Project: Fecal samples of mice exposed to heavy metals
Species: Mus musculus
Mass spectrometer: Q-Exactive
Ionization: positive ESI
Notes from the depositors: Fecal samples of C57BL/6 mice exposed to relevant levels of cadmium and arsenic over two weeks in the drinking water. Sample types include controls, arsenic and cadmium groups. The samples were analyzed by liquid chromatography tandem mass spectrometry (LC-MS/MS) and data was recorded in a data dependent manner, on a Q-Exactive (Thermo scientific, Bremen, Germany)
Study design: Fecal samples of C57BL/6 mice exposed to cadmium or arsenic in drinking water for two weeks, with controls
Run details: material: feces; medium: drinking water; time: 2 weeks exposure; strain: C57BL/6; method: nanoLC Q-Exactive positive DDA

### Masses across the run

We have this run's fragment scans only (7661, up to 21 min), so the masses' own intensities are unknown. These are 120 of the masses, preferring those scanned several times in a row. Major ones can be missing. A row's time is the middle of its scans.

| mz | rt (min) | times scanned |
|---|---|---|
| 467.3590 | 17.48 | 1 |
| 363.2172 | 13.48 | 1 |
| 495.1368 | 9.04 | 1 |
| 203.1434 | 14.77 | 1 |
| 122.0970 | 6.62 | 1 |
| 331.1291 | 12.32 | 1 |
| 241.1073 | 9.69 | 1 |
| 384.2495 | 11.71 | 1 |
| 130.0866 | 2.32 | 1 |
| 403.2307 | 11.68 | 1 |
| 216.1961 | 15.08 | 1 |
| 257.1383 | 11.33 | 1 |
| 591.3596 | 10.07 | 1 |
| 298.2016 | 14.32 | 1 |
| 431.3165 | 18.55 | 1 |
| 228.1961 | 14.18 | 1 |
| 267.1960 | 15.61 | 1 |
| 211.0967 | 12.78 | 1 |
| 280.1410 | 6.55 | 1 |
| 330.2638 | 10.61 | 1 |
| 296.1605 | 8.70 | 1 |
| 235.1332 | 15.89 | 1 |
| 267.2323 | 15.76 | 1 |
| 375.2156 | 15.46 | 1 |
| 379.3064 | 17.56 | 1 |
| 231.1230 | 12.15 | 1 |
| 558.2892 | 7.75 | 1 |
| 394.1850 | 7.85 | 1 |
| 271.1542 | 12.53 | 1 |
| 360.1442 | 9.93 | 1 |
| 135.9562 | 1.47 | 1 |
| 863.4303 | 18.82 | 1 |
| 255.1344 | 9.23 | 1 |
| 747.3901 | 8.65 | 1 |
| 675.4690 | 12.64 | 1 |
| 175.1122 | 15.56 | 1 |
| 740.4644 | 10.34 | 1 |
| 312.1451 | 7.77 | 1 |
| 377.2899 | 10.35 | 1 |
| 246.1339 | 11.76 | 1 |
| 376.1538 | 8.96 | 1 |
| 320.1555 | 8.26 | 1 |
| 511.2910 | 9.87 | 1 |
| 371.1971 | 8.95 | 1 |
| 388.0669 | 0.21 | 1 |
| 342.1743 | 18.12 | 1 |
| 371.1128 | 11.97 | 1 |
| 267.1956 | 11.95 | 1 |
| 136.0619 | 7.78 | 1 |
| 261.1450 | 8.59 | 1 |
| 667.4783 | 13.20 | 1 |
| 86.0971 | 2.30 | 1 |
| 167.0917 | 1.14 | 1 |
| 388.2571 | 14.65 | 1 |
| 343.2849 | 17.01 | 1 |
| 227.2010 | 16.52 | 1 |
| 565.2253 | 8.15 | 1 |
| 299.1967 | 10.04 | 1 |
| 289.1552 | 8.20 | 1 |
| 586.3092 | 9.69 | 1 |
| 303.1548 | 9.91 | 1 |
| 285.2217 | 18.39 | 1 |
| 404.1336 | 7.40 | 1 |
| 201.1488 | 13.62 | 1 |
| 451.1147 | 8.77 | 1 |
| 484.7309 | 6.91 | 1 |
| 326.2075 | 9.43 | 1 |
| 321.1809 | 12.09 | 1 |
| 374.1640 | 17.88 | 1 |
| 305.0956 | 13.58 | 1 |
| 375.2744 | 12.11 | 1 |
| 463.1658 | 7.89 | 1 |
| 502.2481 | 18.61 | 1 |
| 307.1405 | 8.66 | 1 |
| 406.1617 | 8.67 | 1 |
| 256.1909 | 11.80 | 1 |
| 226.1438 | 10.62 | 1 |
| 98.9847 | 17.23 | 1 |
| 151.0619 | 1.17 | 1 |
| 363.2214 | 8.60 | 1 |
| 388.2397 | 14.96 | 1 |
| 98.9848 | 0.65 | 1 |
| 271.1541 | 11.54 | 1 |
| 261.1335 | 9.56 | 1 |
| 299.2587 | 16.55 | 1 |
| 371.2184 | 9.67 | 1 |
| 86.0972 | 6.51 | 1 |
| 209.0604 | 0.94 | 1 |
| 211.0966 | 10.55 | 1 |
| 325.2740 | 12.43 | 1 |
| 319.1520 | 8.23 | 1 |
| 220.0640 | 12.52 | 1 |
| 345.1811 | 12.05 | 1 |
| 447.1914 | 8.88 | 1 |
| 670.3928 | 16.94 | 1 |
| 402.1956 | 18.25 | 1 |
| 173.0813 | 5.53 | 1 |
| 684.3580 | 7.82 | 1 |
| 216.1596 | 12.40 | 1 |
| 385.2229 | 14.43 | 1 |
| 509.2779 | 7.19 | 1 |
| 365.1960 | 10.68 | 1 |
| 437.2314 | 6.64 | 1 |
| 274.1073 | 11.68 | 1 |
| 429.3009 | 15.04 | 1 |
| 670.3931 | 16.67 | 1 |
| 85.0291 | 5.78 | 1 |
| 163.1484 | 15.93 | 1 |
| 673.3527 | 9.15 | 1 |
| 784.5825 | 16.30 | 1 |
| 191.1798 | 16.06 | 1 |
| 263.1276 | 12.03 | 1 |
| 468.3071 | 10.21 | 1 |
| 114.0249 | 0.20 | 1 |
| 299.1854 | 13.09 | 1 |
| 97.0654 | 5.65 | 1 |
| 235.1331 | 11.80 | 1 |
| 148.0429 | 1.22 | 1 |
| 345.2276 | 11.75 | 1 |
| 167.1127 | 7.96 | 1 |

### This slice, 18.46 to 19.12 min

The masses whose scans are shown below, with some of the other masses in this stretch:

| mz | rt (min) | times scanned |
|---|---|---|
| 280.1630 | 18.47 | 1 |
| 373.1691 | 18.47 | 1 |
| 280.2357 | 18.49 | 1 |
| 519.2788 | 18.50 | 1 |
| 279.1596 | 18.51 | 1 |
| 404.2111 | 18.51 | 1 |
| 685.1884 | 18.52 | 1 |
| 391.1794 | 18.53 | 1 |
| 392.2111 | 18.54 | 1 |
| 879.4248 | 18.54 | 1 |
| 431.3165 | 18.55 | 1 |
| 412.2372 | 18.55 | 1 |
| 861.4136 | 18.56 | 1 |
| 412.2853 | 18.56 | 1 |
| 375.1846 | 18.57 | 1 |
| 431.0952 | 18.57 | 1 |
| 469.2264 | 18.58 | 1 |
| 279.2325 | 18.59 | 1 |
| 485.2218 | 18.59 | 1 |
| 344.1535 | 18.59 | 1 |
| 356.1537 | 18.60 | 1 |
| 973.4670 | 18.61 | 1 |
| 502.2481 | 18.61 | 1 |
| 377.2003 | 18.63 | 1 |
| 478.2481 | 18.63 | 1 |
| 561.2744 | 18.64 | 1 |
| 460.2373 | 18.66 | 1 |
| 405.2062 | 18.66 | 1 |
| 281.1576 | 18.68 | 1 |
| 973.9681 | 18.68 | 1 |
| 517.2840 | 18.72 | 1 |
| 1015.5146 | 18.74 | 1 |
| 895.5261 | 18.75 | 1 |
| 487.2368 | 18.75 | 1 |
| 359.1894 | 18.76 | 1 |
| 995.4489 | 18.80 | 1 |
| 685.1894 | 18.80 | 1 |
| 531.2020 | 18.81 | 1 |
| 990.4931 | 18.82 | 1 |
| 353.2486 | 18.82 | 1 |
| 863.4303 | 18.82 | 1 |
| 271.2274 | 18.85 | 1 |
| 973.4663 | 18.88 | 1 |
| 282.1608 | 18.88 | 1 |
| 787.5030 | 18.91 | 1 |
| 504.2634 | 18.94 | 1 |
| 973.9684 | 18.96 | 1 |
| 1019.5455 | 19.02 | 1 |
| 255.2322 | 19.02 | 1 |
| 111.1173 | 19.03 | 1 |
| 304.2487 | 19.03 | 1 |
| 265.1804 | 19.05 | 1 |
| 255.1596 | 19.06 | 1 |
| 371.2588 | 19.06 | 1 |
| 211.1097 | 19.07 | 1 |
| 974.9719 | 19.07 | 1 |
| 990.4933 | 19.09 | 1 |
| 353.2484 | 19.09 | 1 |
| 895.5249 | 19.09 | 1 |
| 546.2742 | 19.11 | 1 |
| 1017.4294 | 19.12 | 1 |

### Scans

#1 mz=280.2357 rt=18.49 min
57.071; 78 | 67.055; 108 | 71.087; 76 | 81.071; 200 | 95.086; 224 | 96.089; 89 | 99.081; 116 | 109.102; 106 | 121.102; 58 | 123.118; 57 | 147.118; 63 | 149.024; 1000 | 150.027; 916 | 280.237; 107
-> Ion formula C18H31O2+; adduct and structure open. What was isolated is the M+1 isotope of that ion.

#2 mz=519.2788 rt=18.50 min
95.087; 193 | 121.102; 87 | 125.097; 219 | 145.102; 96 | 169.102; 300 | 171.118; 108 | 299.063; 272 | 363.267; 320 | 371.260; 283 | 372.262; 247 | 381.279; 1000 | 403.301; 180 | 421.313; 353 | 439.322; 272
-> Best ion formula, uncertain: C29H43O6S+. Confidence 0.57.
Peaks: 95.087 C7H11+; 121.102 C9H13+; 125.097 C8H13O+; 145.102 C11H13+; 169.102 C13H13+; 171.118 C13H15+; 371.260 C24H35O3+ (loss of C5H8O3S); 381.279 C26H37O2+ (loss of C3H6O4S); 421.313 C29H41O2+ (loss of H2O4S); 439.322 C29H43O3+ (loss of SO3)

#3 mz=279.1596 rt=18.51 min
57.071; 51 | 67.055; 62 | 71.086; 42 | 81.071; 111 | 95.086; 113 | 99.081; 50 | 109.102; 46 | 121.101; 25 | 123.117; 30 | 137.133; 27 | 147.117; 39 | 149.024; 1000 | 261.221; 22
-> Level 3: C16H22O4 | [M+H]+ | Dibutyl phthalate or isomer | c1cccc(C(=O)OCCCC)c1C(=O)OCCCC Alternative with the same formula: Diisobutyl phthalate (CC(C)COC(=O)c1ccccc1C(=O)OCC(C)C). (Benzene and substituted derivatives).
Peaks: 57.071 C4H9+; 67.055 C5H7+; 81.071 C6H9+ (loss of C10H14O4); 95.086 C7H11+ (loss of C9H12O4); 109.102 C8H13+ (loss of C8H10O4); 121.101 C9H13+ (loss of C7H10O4); 123.117 C9H15+ (loss of C7H8O4); 149.024 C8H5O3+ (loss of C8H18O)

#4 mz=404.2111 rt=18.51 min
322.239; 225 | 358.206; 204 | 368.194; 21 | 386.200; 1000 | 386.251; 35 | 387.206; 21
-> Losses from the precursor: H2O to 386.200, CH2O2 to 358.206. Formula candidates: C19H34NO6S+ 0.47. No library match.

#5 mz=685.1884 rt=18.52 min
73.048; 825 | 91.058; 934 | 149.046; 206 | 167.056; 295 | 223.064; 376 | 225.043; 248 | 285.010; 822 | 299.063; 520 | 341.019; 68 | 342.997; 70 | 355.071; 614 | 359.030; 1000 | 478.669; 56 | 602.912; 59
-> Reads as siloxane background ion. Confidence 0.95.

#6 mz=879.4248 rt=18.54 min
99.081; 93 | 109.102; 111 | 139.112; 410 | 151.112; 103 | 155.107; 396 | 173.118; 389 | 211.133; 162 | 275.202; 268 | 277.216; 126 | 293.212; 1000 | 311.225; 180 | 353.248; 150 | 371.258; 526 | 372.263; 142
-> By mass alone: 109.102 C8H13+, 99.081 C6H11O+. Formula: undetermined. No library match.

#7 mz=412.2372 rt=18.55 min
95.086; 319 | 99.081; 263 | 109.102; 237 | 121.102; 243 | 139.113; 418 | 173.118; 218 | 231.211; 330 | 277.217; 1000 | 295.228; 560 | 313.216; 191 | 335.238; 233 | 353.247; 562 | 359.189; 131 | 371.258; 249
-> Best ion formula, uncertain: C18H38NO7S+. This scan alone may not settle the call. Confidence 0.71.
Peaks: 95.086 C7H11+; 99.081 C6H11O+; 109.102 C8H13+; 121.102 C9H13+; 139.113 C9H15O+; 173.118 C9H17O3+; 231.211 C17H27+; 359.189 C18H31O5S+ (loss of 2 H2O + NH3)

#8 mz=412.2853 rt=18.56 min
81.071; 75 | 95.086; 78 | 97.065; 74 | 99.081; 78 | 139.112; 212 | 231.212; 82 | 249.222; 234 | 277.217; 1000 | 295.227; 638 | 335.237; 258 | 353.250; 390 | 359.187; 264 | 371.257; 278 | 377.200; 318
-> Best ion formula, uncertain: C26H38NO3+. Confidence 0.83.
Peaks: 81.071 C6H9+; 95.086 C7H11+; 97.065 C6H9O+; 99.081 C6H11O+; 139.112 C9H15O+; 231.212 C17H27+ (loss of C9H11NO3); 249.222 C17H29O+ (loss of C9H9NO2); 277.217 C18H29O2+ (loss of C8H9NO); 295.227 C18H31O3+ (loss of C8H7N); 335.237 C24H31O+ (loss of C2H7NO2); 353.250 C24H33O2+ (loss of C2H5NO)

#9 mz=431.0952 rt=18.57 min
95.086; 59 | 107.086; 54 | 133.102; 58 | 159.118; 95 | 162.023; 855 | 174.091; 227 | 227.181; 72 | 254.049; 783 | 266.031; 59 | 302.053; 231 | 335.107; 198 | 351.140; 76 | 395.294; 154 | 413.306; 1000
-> Losses from the precursor: C5H7NO3 to 302.053. By mass alone: 159.118 C12H15+, 133.102 C10H13+, 107.086 C8H11+, 95.086 C7H11+. Formula: undetermined. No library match.

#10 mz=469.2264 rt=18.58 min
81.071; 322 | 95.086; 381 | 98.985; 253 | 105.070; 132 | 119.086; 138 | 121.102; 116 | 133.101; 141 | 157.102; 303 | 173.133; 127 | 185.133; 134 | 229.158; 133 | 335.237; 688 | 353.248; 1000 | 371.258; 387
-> Best ion formula, uncertain: C24H37O7S+. Confidence 0.59.
Peaks: 81.071 C6H9+; 95.086 C7H11+; 105.070 C8H9+; 119.086 C9H11+; 121.102 C9H13+; 133.101 C10H13+; 157.102 C12H13+; 173.133 C13H17+; 185.133 C14H17+; 371.258 C24H35O3+ (loss of H2O4S)
Ranked candidates for C24H38O8S [M+H-H2O]+: CC(CCC(=O)O)C1CCC2C3C(OS(=O)(=O)O)CC4CC(=O)CCC4(C)C3CC(O)C12C, p=43%; something else, p=57%

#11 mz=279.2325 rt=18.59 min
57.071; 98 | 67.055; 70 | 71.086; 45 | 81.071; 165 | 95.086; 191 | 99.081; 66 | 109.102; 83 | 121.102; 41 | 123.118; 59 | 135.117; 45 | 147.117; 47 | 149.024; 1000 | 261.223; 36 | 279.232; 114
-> Ion formula C18H31O2+; adduct and structure open. Some main peaks are unassigned, so the spectrum may be mixed.

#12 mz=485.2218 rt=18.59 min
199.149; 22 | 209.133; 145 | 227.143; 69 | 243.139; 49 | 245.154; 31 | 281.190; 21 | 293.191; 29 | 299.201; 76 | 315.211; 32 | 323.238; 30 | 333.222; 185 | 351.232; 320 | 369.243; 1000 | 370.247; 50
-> Best ion formula, uncertain: C24H37O8S+.

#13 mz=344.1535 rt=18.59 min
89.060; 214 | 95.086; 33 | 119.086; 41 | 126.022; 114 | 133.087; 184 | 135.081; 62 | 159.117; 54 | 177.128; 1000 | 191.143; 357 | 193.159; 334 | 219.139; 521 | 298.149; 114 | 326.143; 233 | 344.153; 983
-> Best ion formula, uncertain: C16H26NO5S+. Confidence 0.77.
Peaks: 89.060 C4H9O2+; 119.086 C9H11+; 126.022 C2H8NO3S+; 133.087 C6H13O3+; 135.081 C9H11O+; 159.117 C12H15+ (loss of C4H11NO5S); 177.128 C12H17O+ (loss of C4H9NO4S); 191.143 C13H19O+ (loss of C3H7NO4S); 193.159 C13H21O+ (loss of C3H5NO4S); 219.139 C14H19O2+ (loss of C2H7NO3S); 298.149 C15H24NO3S+ (loss of CH2O2); 326.143 C16H24NO4S+ (loss of H2O); 344.153 C16H26NO5S+ precursor

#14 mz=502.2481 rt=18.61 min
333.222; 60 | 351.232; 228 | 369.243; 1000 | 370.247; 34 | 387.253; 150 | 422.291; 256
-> Ion formula C24H40NO8S+; adduct and structure open.

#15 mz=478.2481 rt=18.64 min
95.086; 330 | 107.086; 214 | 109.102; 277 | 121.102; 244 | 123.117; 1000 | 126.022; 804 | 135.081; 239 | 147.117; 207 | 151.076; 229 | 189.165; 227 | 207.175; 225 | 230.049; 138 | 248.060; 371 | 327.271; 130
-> Best ion formula, uncertain: C22H40NO8S+. Confidence 0.78.
Peaks: 95.086 C7H11+; 107.086 C8H11+; 109.102 C8H13+; 121.102 C9H13+; 123.117 C9H15+; 126.022 C2H8NO3S+; 135.081 C9H11O+; 147.117 C11H15+; 151.076 C9H11O2+; 189.165 C14H21+; 207.175 C14H23O+; 230.049 C9H12NO4S+; 248.060 C9H14NO5S+

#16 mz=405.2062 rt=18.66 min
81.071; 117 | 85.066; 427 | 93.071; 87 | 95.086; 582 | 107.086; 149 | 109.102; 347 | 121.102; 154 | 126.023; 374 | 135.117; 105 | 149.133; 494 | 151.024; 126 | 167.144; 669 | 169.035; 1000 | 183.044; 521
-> By mass alone: 149.133 C11H17+, 135.117 C10H15+, 121.102 C9H13+, 109.102 C8H13+, 107.086 C8H11+, 95.086 C7H11+, 93.071 C7H9+, 85.066 C5H9O+, 81.071 C6H9+. Formula: undetermined. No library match.

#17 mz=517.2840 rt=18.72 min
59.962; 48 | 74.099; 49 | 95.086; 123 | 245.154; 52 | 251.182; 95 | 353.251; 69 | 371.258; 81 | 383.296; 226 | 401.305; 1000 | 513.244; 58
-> Best ion formula, uncertain: C26H45O8S+.

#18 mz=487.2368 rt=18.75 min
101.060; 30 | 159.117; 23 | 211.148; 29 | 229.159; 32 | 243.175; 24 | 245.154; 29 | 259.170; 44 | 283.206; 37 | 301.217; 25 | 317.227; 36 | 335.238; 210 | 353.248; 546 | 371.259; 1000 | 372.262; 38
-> Ion formula C24H39O8S+; adduct and structure open. This scan alone may not settle the call.

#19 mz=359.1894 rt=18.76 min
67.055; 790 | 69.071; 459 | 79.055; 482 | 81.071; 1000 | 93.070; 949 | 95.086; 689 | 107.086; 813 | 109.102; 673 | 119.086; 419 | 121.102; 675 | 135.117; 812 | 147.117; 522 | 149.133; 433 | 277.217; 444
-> By mass alone: 149.133 C11H17+, 147.117 C11H15+, 135.117 C10H15+, 121.102 C9H13+, 119.086 C9H11+, 109.102 C8H13+, 107.086 C8H11+, 95.086 C7H11+, 93.070 C7H9+, 81.071 C6H9+, 79.055 C6H7+, 69.071 C5H9+, 67.055 C5H7+. Formula candidates: C18H31O5S+ 0.34; C21H28ClN2O+ 0.12. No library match.

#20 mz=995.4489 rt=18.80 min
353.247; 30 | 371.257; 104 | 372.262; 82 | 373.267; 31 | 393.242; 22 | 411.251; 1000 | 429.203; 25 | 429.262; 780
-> Best ion formula, uncertain: C48H76NaO16S2+. This ion alone may not settle the call. Confidence 0.65.
Peaks: 371.257 C22H36NaO3+; 411.251 C24H36NaO4+

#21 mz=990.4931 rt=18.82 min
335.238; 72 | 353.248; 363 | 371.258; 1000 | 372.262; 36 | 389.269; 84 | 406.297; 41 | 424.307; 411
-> Likely formula C24H38O8S ([2M+NH4]+, ion C48H80NO16S2+). This ion alone may not settle the call. Confidence 0.72.
Peaks: 335.238 C24H31O+; 353.248 C24H33O2+; 371.258 C24H35O3+; 389.269 C24H37O4+; 406.297 C24H40NO4+

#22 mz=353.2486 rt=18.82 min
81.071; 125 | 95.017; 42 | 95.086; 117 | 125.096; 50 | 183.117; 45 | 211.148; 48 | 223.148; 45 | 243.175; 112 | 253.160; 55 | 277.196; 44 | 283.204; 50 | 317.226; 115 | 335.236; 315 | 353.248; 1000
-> Best ion formula, uncertain: C24H33O2+. Confidence 0.60.
Peaks: 81.071 C6H9+; 95.086 C7H11+; 125.096 C8H13O+; 183.117 C14H15+ (loss of C10H18O2); 211.148 C16H19+ (loss of C8H14O2); 223.148 C17H19+ (loss of C7H14O2); 243.175 C17H23O+ (loss of C7H10O); 253.160 C18H21O+ (loss of C6H12O); 277.196 C21H25+ (loss of C3H8O2); 353.248 C24H33O2+ precursor

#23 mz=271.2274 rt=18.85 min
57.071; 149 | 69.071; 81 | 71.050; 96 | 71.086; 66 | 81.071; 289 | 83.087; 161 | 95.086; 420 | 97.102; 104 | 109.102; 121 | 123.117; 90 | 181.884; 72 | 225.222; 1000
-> Ion formula C16H31O3+; adduct and structure open. Confidence 1.00. Class: Fatty Acyls.
Peaks: 57.071 C4H9+; 69.071 C5H9+; 71.050 C4H7O+; 71.086 C5H11+; 81.071 C6H9+ (loss of C10H22O3); 83.087 C6H11+ (loss of C10H20O3); 95.086 C7H11+ (loss of C9H20O3); 97.102 C7H13+ (loss of C9H18O3); 109.102 C8H13+ (loss of C8H18O3); 123.117 C9H15+ (loss of C7H16O3); 225.222 C15H29O+ (loss of CH2O2)

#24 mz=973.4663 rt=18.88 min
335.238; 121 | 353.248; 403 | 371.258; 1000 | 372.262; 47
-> Elutes with scan 21, and the two masses fit one molecule, C24H38O8S, as [2M+NH4]+ there and [2M+H]+ here. The ion is then C48H77O16S2+.
Peaks: 335.238 C24H31O+; 353.248 C24H33O2+; 371.258 C24H35O3+

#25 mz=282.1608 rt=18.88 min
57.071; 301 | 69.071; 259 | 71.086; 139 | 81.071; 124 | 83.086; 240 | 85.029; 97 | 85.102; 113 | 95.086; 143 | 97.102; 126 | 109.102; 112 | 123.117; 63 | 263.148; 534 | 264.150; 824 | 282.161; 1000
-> Losses from the precursor: H2O to 264.150. By mass alone: 123.117 C9H15+, 109.102 C8H13+, 97.102 C7H13+, 95.086 C7H11+, 85.102 C6H13+, 83.086 C6H11+, 81.071 C6H9+, 71.086 C5H11+, 69.071 C5H9+, 57.071 C4H9+. Formula: undetermined. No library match.

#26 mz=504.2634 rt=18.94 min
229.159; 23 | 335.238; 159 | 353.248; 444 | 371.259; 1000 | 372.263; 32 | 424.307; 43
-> Best ion formula, uncertain: C24H42NO8S+. This ion alone may not settle the call.

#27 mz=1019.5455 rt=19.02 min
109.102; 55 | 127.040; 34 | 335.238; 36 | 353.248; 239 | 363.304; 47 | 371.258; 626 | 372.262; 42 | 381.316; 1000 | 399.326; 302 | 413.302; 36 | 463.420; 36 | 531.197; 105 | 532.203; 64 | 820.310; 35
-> Best ion formula, uncertain: C50H83O21+. Confidence 0.86.
Peaks: 109.102 C8H13+; 353.248 C24H33O2+; 371.258 C24H35O3+; 381.316 C27H41O+; 399.326 C27H43O2+
Ranked candidates for C50H82O21 [M+H]+: CC1CCC2(OC1)OC1CC3C4CCC5CC(OC6OC(COC7OCC(OC8OC(C)C(O)C(O)C8OC8OC(CO)C(O)C(O)C8O)C(O)C7O)C(O)C(O)C6O)CCC5(C)C4CCC3(C)C1C2C, p=7%; CC1CCC2(OC1)OC1CC3C4CCC5CC(OC6OC(COC7OC(CO)C(OC8OC(C)C(O)C(OC9OCC(O)C(O)C9O)C8O)C(O)C7O)C(O)C(O)C6O)CCC5(C)C4CCC3(C)C1C2C (in silico), p=3%; CC1CCC2(OC1)OC1CC3C4CCC5CC(OC6OC(C)C(OC7OC(CO)C(OC8OC(CO)C(O)C(OC9OCC(O)C(O)C9O)C8O)C(O)C7O)C(O)C6O)CCC5(C)C4CCC3(C)C1C2C (in silico), p=3%; something else, p=87%

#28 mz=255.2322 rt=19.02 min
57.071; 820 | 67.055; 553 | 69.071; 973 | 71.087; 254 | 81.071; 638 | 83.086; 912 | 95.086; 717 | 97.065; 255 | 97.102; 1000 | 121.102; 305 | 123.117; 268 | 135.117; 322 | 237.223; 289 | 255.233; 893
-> Ion formula C16H31O2+; adduct and structure open. Confidence 1.00.
Peaks: 57.071 C4H9+ (loss of C12H22O2); 67.055 C5H7+ (loss of C11H24O2); 69.071 C5H9+ (loss of C11H22O2); 71.087 C5H11+ (loss of C11H20O2); 81.071 C6H9+ (loss of C10H22O2); 83.086 C6H11+ (loss of C10H20O2); 95.086 C7H11+ (loss of C9H20O2); 97.065 C6H9O+ (loss of C10H22O); 97.102 C7H13+ (loss of C9H18O2); 121.102 C9H13+; 123.117 C9H15+ (loss of C7H16O2); 135.117 C10H15+; 237.223 C16H29O+ (loss of H2O); 255.233 C16H31O2+ precursor

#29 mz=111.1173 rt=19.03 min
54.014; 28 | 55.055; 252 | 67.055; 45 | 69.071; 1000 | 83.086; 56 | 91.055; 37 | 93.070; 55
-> Ion formula C8H15+; adduct and structure open. Confidence 1.00.
Peaks: 55.055 C4H7+ (loss of C4H8); 67.055 C5H7+ (loss of C3H8); 69.071 C5H9+ (loss of C3H6); 83.086 C6H11+ (loss of C2H4)

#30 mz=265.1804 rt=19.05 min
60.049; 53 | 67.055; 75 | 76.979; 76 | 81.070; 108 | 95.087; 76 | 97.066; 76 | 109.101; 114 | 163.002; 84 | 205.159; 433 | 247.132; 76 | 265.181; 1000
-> Ion formula C16H25O3+; adduct and structure open. Confidence 0.91.
Peaks: 67.055 C5H7+ (loss of C11H18O3); 81.070 C6H9+ (loss of C10H16O3); 95.087 C7H11+ (loss of C9H14O3); 97.066 C6H9O+ (loss of C10H16O2); 109.101 C8H13+ (loss of C8H12O3); 205.159 C14H21O+ (loss of C2H4O2); 265.181 C16H25O3+ precursor
Ranked candidates for C16H24O3 [M+H]+: CC(=O)OCCC(C)=CC=C1C(=O)CCCC1(C)C, p=20%; C=C1CCC(OC(C)=O)C(C)(C)C12CCC(=O)CC2, p=6%; something else, p=74%

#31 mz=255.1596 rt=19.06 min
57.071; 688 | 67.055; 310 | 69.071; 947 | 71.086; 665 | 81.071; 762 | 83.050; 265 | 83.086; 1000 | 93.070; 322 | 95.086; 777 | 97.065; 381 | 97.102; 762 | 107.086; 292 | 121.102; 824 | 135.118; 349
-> Likely formula C14H22O4 ([M+H]+, ion C14H23O4+). Confidence 0.75.
Peaks: 57.071 C4H9+ (loss of C10H14O4); 67.055 C5H7+ (loss of C9H16O4); 69.071 C5H9+ (loss of C9H14O4); 71.086 C5H11+ (loss of C9H12O4); 81.071 C6H9+ (loss of C8H14O4); 83.050 C5H7O+ (loss of C9H16O3); 83.086 C6H11+ (loss of C8H12O4); 93.070 C7H9+ (loss of C7H14O4); 95.086 C7H11+ (loss of C7H12O4); 97.065 C6H9O+ (loss of C8H14O3); 97.102 C7H13+ (loss of C7H10O4); 107.086 C8H11+ (loss of C6H12O4); 121.102 C9H13+ (loss of C5H10O4); 135.118 C10H15+ (loss of C4H8O4)

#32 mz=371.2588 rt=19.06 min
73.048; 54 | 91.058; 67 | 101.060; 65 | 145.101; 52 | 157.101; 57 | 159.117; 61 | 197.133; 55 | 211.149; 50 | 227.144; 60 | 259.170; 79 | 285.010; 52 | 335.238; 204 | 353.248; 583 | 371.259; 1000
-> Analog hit: cholic acid | CC(CCC(=O)O)C1CCC2C3C(O)CC4CC(O)CCC4(C)C3CC(O)C12C | [M+H-2H2O]+ | delta -2.0157 | -H2. Ion formula C24H35O3+. The link is tentative.
Peaks: 101.060 C5H9O2+; 145.101 C11H13+; 157.101 C12H13+; 159.117 C12H15+; 197.133 C15H17+ (loss of C9H18O3); 211.149 C16H19+ (loss of C8H16O3); 227.144 C16H19O+ (loss of C8H16O2); 259.170 C17H23O2+ (loss of C7H12O); 335.238 C24H31O+ (loss of 2 H2O); 353.248 C24H33O2+ (loss of H2O); 371.259 C24H35O3+ precursor

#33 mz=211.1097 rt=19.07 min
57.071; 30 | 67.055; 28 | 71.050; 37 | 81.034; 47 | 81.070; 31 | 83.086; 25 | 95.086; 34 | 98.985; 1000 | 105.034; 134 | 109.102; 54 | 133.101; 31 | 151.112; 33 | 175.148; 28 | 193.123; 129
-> Tentatively Di-n-butyl phosphate, CCCCOP(=O)(O)OCCCC or a related isomer (C8H19O4P, [M+H]+). Confidence 0.52. Class: Organic phosphoric acids and derivatives.
Peaks: 81.034 C5H5O+; 98.985 H4O4P+ (loss of C8H16); 109.102 C8H13+
Ranked candidates for C8H19O4P [M+H]+: Di-n-butyl phosphate, CCCCOP(=O)(O)OCCCC, p=37%; something else, p=63%

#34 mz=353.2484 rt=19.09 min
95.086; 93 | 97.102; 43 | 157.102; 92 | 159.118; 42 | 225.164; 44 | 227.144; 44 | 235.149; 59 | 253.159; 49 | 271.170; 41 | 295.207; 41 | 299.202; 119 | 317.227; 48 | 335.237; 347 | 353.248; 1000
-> Ion formula C24H33O2+; adduct and structure open. Possibly formed in the source. Confidence 0.99.
Peaks: 95.086 C7H11+; 97.102 C7H13+; 157.102 C12H13+ (loss of C12H20O2); 159.118 C12H15+ (loss of C12H18O2); 225.164 C17H21+ (loss of C7H12O2); 227.144 C16H19O+ (loss of C8H14O); 235.149 C18H19+ (loss of C6H14O2); 253.159 C18H21O+ (loss of C6H12O); 271.170 C18H23O2+ (loss of C6H10); 295.207 C21H27O+ (loss of C3H6O); 299.202 C20H27O2+ (loss of C4H6); 317.227 C24H29+ (loss of 2 H2O); 335.237 C24H31O+ (loss of H2O); 353.248 C24H33O2+ precursor

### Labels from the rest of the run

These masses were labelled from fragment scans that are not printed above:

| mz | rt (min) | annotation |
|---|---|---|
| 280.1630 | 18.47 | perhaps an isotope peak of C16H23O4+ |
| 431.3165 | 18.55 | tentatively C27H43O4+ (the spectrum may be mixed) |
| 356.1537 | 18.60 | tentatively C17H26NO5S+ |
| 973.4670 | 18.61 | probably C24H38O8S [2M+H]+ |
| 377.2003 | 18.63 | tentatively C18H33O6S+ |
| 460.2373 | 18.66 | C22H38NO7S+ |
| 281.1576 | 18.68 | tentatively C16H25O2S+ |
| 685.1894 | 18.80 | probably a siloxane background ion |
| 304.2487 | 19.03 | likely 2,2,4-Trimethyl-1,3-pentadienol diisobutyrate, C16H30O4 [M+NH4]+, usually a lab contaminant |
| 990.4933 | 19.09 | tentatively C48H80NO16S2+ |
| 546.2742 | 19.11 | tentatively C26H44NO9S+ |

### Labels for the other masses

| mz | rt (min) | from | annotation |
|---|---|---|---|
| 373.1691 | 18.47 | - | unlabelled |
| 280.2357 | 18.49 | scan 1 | perhaps an isotope peak of C18H31O2+ |
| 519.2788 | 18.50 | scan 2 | tentatively C29H43O6S+ |
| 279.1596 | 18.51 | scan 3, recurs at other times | tentatively Dibutyl phthalate or an isomer, C16H22O4 [M+H]+, usually a lab contaminant (perhaps background, or a peak's tail) |
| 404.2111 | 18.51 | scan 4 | unlabelled |
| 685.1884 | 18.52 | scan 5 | probably a siloxane background ion |
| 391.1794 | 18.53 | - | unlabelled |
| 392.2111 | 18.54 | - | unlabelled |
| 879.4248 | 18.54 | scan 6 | unlabelled |
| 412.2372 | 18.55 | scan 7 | tentatively C18H38NO7S+ |
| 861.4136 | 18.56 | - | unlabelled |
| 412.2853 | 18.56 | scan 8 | tentatively C26H38NO3+ |
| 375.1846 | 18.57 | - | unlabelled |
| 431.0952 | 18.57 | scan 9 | unlabelled |
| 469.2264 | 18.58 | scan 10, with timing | probably [M+H-H2O]+ of the molecule that gives 973.4670 (C24H38O8S) |
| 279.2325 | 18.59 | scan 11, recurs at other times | probably C18H31O2+ (the spectrum may be mixed) (perhaps background, or a peak's tail) |
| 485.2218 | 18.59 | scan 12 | tentatively C24H37O8S+ |
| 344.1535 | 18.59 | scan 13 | tentatively C16H26NO5S+ |
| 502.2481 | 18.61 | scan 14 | probably C24H40NO8S+ |
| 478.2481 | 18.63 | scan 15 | tentatively C22H40NO8S+ |
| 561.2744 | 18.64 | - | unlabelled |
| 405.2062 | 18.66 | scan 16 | unlabelled |
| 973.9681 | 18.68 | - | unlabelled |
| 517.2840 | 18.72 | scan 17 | tentatively C26H45O8S+ |
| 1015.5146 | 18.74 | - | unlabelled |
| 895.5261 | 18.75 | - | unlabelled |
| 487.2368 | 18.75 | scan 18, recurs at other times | probably C24H39O8S+ (perhaps background, or a peak's tail) |
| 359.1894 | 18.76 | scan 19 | unlabelled |
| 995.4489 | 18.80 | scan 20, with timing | probably [2M+Na]+ of the molecule that gives 990.4931 (C24H38O8S) |
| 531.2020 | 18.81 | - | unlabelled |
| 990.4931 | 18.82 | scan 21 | probably C24H38O8S [2M+NH4]+ |
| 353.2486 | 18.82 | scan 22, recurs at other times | tentatively C24H33O2+ (perhaps background, or a peak's tail) |
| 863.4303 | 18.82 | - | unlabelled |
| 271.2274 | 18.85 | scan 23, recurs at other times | C16H31O3+ (perhaps background, or a peak's tail) |
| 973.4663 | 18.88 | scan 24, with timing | probably [2M+H]+ of the molecule that gives 990.4931 (C24H38O8S) |
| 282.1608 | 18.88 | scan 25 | unlabelled |
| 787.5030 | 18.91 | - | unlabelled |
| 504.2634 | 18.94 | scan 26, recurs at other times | tentatively C24H42NO8S+ (perhaps background, or a peak's tail) |
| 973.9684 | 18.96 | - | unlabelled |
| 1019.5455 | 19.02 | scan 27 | tentatively C50H83O21+ |
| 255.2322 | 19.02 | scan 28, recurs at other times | C16H31O2+ (perhaps background, or a peak's tail) |
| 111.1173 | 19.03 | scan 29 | C8H15+ |
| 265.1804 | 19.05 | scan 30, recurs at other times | C16H25O3+ (perhaps background, or a peak's tail) |
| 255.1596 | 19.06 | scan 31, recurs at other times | probably C14H22O4 [M+H]+ (perhaps background, or a peak's tail) |
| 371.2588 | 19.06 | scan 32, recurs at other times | C24H35O3+ (perhaps background, or a peak's tail) |
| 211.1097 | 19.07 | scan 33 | tentatively Di-n-butyl phosphate or an isomer, C8H19O4P [M+H]+, usually a lab contaminant |
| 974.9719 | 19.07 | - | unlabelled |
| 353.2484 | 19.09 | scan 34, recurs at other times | C24H33O2+ (perhaps background, or a peak's tail) |
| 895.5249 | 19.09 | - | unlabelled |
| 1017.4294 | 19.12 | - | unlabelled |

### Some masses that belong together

- At 18.61 min, 2 masses probably come from one molecule, C24H38O8S: 973.4670 [2M+H]+ and 469.2264 [M+H-H2O]+.
- At 18.82 min, 3 masses probably come from one molecule, C24H38O8S: 990.4931 [2M+NH4]+, 973.4663 [2M+H]+ and 995.4489 [2M+Na]+.